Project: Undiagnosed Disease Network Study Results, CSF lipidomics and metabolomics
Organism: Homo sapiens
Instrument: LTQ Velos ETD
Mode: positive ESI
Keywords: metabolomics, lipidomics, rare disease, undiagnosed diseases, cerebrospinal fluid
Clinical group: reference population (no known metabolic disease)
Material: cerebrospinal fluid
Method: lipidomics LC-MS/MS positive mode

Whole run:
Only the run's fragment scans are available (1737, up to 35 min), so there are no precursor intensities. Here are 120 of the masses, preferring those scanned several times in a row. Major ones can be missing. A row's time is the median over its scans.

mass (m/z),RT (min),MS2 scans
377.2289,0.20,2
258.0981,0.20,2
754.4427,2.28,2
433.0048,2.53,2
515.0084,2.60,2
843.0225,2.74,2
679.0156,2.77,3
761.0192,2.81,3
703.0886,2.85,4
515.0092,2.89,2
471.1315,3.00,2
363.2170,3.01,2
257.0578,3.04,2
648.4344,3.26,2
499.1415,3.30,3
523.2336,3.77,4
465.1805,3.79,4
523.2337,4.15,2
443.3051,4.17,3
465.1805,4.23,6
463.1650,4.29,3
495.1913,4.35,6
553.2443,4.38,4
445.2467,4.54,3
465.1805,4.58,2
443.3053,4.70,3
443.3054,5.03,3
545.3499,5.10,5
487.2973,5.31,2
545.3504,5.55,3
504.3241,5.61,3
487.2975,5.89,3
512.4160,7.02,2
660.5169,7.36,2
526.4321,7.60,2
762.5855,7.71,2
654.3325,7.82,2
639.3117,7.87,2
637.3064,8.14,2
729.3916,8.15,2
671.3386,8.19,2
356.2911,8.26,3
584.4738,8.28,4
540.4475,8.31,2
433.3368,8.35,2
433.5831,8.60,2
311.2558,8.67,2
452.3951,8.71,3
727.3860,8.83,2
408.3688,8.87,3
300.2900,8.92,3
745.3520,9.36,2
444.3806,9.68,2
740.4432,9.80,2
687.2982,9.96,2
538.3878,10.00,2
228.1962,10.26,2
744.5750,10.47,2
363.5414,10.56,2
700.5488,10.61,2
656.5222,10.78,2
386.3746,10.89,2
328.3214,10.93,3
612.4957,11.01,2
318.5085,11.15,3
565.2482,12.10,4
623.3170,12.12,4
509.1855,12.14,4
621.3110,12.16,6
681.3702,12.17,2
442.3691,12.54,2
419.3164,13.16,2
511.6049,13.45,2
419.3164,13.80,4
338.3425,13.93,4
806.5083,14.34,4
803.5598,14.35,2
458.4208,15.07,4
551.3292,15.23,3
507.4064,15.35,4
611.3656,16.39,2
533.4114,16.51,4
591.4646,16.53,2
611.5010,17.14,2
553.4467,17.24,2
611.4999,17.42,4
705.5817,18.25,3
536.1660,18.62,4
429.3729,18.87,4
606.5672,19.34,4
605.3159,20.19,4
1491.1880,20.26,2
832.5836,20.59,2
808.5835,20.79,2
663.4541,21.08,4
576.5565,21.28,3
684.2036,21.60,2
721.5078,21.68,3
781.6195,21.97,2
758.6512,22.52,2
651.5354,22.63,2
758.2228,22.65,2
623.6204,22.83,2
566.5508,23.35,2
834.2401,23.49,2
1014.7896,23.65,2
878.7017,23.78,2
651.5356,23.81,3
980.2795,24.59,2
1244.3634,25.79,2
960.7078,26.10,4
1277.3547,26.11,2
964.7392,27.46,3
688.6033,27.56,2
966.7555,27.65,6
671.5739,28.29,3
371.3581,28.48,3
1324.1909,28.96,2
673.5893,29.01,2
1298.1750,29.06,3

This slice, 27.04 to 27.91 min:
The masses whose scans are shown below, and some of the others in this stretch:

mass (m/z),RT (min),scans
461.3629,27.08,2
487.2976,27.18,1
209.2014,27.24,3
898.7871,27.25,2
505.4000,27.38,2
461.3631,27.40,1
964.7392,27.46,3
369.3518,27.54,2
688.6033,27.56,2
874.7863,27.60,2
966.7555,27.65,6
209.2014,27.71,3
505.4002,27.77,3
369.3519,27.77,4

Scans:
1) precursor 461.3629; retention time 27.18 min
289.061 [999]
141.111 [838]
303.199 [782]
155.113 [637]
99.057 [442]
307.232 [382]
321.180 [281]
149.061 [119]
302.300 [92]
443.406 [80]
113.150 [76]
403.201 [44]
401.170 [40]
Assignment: Tentative composition C29H49O4+. This ion alone may not settle the call. Much of the strong signal is not assigned to this ion.

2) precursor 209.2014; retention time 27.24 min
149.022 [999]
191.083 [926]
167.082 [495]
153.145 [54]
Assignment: Ion formula C13H25N2+; adduct and structure open. This scan alone may not settle the call. Much of the strong signal is not assigned to this ion.

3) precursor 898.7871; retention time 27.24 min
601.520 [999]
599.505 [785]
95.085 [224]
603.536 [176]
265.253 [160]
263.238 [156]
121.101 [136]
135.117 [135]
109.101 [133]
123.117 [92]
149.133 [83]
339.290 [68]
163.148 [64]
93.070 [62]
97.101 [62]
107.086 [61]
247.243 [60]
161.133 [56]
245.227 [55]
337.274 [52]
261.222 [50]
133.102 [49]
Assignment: triacylglycerol; TG 54:5; C57H100O6; [M+NH4]+. Only the total of carbons and double bonds is known.
Peaks: m/z 93.070 C7H9+; m/z 95.085 C7H11+; m/z 97.101 C7H13+; m/z 107.086 C8H11+; m/z 109.101 C8H13+; m/z 121.101 C9H13+; m/z 123.117 C9H15+; m/z 133.102 C10H13+; m/z 135.117 C10H15+; m/z 149.133 C11H17+; m/z 161.133 C12H17+; m/z 163.148 C12H19+; m/z 245.227 C18H29+; m/z 247.243 C18H31+; m/z 261.222 C18H29O+; m/z 263.238 C18H31O+; m/z 265.253 C18H33O+; m/z 337.274 C21H37O3+; m/z 339.290 C21H39O3+; m/z 599.505 C39H67O4+; m/z 601.520 C39H69O4+; m/z 603.536 C39H71O4+

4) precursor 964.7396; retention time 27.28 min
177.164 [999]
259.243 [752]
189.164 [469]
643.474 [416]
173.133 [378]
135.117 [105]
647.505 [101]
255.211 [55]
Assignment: Tentative composition C63H98NO6+. Confidence 0.51.
Peaks: m/z 135.117 C10H15+; m/z 173.133 C13H17+; m/z 177.164 C13H21+; m/z 189.164 C14H21+; m/z 255.211 C19H27+; m/z 259.243 C19H31+; m/z 643.474 C43H63O4+; m/z 647.505 C43H67O4+

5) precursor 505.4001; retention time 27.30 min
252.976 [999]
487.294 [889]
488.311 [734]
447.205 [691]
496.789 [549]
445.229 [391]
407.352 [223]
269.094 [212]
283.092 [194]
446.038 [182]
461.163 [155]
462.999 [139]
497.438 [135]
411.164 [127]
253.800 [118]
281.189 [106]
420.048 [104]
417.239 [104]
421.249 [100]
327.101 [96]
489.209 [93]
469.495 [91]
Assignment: Tentative composition C30H53N2O4+. This scan alone may not settle the call. Much of the strong signal is not assigned to this ion.

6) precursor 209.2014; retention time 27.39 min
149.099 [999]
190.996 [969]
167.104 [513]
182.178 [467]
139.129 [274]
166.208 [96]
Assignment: Ion formula C13H25N2+; adduct and structure open. This scan alone may not settle the call. Much of the strong signal is not assigned to this ion.

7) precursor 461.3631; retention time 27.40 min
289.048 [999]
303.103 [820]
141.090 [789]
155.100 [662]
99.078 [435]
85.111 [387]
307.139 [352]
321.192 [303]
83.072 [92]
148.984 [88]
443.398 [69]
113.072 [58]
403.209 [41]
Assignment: Ion formula C29H49O4+; adduct and structure open. This scan alone may not settle the call. Much of the strong signal is not assigned to this ion.

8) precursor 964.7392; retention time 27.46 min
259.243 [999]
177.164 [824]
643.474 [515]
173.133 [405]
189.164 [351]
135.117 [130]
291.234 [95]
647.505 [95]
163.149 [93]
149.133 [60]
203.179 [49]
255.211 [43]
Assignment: Tentative composition C63H98NO6+. Confidence 0.51.
Peaks: m/z 135.117 C10H15+; m/z 149.133 C11H17+; m/z 163.149 C12H19+; m/z 173.133 C13H17+; m/z 177.164 C13H21+; m/z 189.164 C14H21+; m/z 203.179 C15H23+; m/z 255.211 C19H27+; m/z 259.243 C19H31+; m/z 643.474 C43H63O4+; m/z 647.505 C43H67O4+

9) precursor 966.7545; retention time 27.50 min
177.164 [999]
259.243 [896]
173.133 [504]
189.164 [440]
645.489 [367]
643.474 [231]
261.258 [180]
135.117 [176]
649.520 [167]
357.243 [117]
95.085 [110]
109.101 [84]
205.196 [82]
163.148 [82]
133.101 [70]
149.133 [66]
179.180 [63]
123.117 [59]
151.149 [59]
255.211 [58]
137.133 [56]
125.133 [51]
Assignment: Level 3: TG 60:13 | C63H96O6 | [M+NH4]+.
Peaks: m/z 95.085 C7H11+; m/z 109.101 C8H13+; m/z 123.117 C9H15+; m/z 125.133 C9H17+; m/z 133.101 C10H13+; m/z 135.117 C10H15+; m/z 137.133 C10H17+; m/z 149.133 C11H17+; m/z 151.149 C11H19+; m/z 163.148 C12H19+; m/z 173.133 C13H17+; m/z 177.164 C13H21+; m/z 179.180 C13H23+; m/z 189.164 C14H21+; m/z 205.196 C15H25+; m/z 255.211 C19H27+; m/z 259.243 C19H31+; m/z 261.258 C19H33+; m/z 357.243 C23H33O3+; m/z 643.474 C43H63O4+; m/z 645.489 C43H65O4+; m/z 649.520 C43H69O4+

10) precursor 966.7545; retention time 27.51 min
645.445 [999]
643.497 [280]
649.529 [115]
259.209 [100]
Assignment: Tentative composition C63H100NO6+.

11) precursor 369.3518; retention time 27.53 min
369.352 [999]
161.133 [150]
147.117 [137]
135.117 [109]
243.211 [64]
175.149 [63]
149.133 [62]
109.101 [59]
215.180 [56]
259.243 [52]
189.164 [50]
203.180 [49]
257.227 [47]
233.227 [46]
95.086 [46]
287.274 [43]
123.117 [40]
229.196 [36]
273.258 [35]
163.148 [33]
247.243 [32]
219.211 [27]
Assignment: Ion formula C27H45+; adduct and structure open. Confidence 1.00. Likely class: Steroids and steroid derivatives.
Peaks: m/z 95.086 C7H11+; m/z 109.101 C8H13+; m/z 123.117 C9H15+; m/z 135.117 C10H15+; m/z 147.117 C11H15+; m/z 149.133 C11H17+; m/z 161.133 C12H17+; m/z 163.148 C12H19+; m/z 175.149 C13H19+; m/z 189.164 C14H21+; m/z 203.180 C15H23+; m/z 215.180 C16H23+; m/z 219.211 C16H27+; m/z 229.196 C17H25+; m/z 233.227 C17H29+; m/z 243.211 C18H27+; m/z 247.243 C18H31+; m/z 257.227 C19H29+; m/z 259.243 C19H31+; m/z 273.258 C20H33+; m/z 287.274 C21H35+; m/z 369.352 precursor

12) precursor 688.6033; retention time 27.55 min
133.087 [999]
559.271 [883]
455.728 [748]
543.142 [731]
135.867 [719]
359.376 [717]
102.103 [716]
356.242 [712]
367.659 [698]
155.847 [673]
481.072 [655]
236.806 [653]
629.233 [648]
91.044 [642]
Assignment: Tentative composition C47H78NO2+. This scan alone may not settle the call.

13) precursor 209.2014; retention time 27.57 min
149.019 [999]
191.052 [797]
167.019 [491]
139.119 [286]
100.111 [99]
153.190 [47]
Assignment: Ion formula C13H25N2+; adduct and structure open. This scan alone may not settle the call. Much of the strong signal is not assigned to this ion.

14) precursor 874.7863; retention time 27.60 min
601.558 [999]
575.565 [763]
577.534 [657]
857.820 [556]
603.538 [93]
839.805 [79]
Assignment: Tentative composition C55H104NO6+. This scan alone may not settle the call. Confidence 0.79.
Peaks: m/z 601.558 C40H73O3+

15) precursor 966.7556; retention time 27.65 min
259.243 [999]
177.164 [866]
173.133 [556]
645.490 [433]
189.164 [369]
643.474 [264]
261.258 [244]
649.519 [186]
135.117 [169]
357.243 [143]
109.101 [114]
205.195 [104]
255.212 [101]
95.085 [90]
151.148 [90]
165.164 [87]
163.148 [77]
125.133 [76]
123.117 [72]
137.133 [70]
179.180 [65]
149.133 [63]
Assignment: Ion C63H100NO6+, likely [M+NH4]+ of C63H96O6; structure open. Confidence 0.77.
Peaks: m/z 95.085 C7H11+; m/z 109.101 C8H13+; m/z 123.117 C9H15+; m/z 125.133 C9H17+; m/z 135.117 C10H15+; m/z 137.133 C10H17+; m/z 149.133 C11H17+; m/z 151.148 C11H19+; m/z 163.148 C12H19+; m/z 165.164 C12H21+; m/z 173.133 C13H17+; m/z 177.164 C13H21+; m/z 179.180 C13H23+; m/z 189.164 C14H21+; m/z 205.195 C15H25+; m/z 255.212 C19H27+; m/z 259.243 C19H31+; m/z 261.258 C19H33+; m/z 357.243 C23H33O3+; m/z 643.474 C43H63O4+; m/z 645.490 C43H65O4+; m/z 649.519 C43H69O4+

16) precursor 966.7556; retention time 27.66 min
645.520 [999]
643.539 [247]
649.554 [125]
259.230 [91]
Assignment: Tentative composition C63H100NO6+.

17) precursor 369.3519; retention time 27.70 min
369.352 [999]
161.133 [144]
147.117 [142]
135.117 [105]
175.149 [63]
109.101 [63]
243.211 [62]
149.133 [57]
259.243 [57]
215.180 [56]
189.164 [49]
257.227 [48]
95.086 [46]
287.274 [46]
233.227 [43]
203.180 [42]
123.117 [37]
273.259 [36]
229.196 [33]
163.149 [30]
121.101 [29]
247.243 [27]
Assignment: Ion formula C27H45+; adduct and structure open. Confidence 1.00. Likely class: Steroids and steroid derivatives.
Peaks: m/z 95.086 C7H11+; m/z 109.101 C8H13+; m/z 121.101 C9H13+; m/z 123.117 C9H15+; m/z 135.117 C10H15+; m/z 147.117 C11H15+; m/z 149.133 C11H17+; m/z 161.133 C12H17+; m/z 163.149 C12H19+; m/z 175.149 C13H19+; m/z 189.164 C14H21+; m/z 203.180 C15H23+; m/z 215.180 C16H23+; m/z 229.196 C17H25+; m/z 233.227 C17H29+; m/z 243.211 C18H27+; m/z 247.243 C18H31+; m/z 257.227 C19H29+; m/z 259.243 C19H31+; m/z 273.259 C20H33+; m/z 287.274 C21H35+; m/z 369.352 precursor

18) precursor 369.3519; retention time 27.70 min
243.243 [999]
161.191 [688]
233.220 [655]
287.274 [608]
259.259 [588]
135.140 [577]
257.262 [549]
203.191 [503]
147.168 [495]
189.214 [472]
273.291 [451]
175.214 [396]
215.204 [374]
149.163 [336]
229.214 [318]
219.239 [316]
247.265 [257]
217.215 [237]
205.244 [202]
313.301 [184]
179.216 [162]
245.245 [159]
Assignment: Tentative composition C27H45+. This scan alone may not settle the call. Much of the strong signal is not assigned to this ion.

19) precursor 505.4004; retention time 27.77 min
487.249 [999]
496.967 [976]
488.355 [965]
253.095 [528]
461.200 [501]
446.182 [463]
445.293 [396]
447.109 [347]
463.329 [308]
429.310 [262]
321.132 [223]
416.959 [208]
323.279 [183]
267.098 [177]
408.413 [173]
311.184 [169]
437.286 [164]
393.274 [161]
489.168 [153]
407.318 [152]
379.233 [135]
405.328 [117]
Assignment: Tentative composition C30H53N2O4+. This scan alone may not settle the call. Much of the strong signal is not assigned to this ion.

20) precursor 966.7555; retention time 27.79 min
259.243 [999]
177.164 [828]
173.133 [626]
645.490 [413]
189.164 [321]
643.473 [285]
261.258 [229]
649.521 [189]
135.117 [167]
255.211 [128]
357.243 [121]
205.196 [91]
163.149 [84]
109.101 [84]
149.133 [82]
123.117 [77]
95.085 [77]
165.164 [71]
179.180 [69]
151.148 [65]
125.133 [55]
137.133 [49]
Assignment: Ion C63H100NO6+, likely [M+NH4]+ of C63H96O6; structure open. Confidence 0.77.
Peaks: m/z 95.085 C7H11+; m/z 109.101 C8H13+; m/z 123.117 C9H15+; m/z 125.133 C9H17+; m/z 135.117 C10H15+; m/z 137.133 C10H17+; m/z 149.133 C11H17+; m/z 151.148 C11H19+; m/z 163.149 C12H19+; m/z 165.164 C12H21+; m/z 173.133 C13H17+; m/z 177.164 C13H21+; m/z 179.180 C13H23+; m/z 189.164 C14H21+; m/z 205.196 C15H25+; m/z 255.211 C19H27+; m/z 259.243 C19H31+; m/z 261.258 C19H33+; m/z 357.243 C23H33O3+; m/z 643.473 C43H63O4+; m/z 645.490 C43H65O4+; m/z 649.521 C43H69O4+

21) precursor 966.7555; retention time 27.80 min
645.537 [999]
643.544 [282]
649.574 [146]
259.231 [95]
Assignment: Tentative composition C63H100NO6+.
Peaks: m/z 643.544 C45H71O2+; m/z 645.537 C48H69+; m/z 649.574 C48H73+

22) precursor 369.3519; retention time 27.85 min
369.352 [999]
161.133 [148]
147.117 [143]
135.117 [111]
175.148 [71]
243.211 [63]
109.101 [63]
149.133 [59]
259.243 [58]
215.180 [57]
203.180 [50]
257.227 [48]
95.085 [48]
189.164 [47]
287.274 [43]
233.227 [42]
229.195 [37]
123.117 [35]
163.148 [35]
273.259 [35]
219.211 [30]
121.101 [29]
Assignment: Ion formula C27H45+; adduct and structure open. Confidence 1.00. Likely class: Steroids and steroid derivatives.
Peaks: m/z 95.085 C7H11+; m/z 109.101 C8H13+; m/z 121.101 C9H13+; m/z 123.117 C9H15+; m/z 135.117 C10H15+; m/z 147.117 C11H15+; m/z 149.133 C11H17+; m/z 161.133 C12H17+; m/z 163.148 C12H19+; m/z 175.148 C13H19+; m/z 189.164 C14H21+; m/z 203.180 C15H23+; m/z 215.180 C16H23+; m/z 219.211 C16H27+; m/z 229.195 C17H25+; m/z 233.227 C17H29+; m/z 243.211 C18H27+; m/z 257.227 C19H29+; m/z 259.243 C19H31+; m/z 273.259 C20H33+; m/z 287.274 C21H35+; m/z 369.352 precursor

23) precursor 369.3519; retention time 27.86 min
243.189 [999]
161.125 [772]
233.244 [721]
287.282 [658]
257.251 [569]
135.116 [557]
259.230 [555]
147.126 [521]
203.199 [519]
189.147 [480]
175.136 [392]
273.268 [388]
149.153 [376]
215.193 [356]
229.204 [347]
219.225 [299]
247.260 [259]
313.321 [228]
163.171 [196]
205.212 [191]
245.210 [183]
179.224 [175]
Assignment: Tentative composition C27H45+. This scan alone may not settle the call. Much of the strong signal is not assigned to this ion.

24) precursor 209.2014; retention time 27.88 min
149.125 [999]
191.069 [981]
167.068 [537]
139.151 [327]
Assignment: Ion formula C13H25N2+; adduct and structure open. This scan alone may not settle the call. Much of the strong signal is not assigned to this ion.

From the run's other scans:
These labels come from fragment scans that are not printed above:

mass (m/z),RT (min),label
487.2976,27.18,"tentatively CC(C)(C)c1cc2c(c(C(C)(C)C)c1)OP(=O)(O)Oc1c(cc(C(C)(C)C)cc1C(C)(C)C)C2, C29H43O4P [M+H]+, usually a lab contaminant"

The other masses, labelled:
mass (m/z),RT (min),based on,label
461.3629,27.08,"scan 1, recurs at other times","tentatively C29H49O4+ (the spectrum may be mixed) (perhaps background, or a peak's tail)"
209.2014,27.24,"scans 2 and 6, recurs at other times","probably C13H25N2+ (the spectrum may be mixed) (perhaps background, or a peak's tail)"
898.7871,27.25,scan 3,"TG 54:5, C57H100O6 [M+NH4]+"
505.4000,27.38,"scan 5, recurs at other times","tentatively C30H53N2O4+ (the spectrum may be mixed) (perhaps background, or a peak's tail)"
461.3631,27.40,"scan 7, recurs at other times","probably C29H49O4+ (the spectrum may be mixed) (perhaps background, or a peak's tail)"
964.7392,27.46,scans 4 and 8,tentatively C63H98NO6+
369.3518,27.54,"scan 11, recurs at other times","C27H45+ (perhaps background, or a peak's tail)"
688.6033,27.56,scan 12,tentatively C47H78NO2+
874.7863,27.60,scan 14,tentatively C55H104NO6+
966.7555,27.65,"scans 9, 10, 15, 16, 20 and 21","TG 60:13, C63H96O6 [M+NH4]+"
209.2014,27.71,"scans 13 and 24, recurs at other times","probably C13H25N2+ (the spectrum may be mixed) (perhaps background, or a peak's tail)"
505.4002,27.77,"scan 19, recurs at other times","tentatively C30H53N2O4+ (the spectrum may be mixed) (perhaps background, or a peak's tail)"
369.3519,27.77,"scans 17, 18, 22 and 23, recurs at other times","C27H45+ (perhaps background, or a peak's tail)"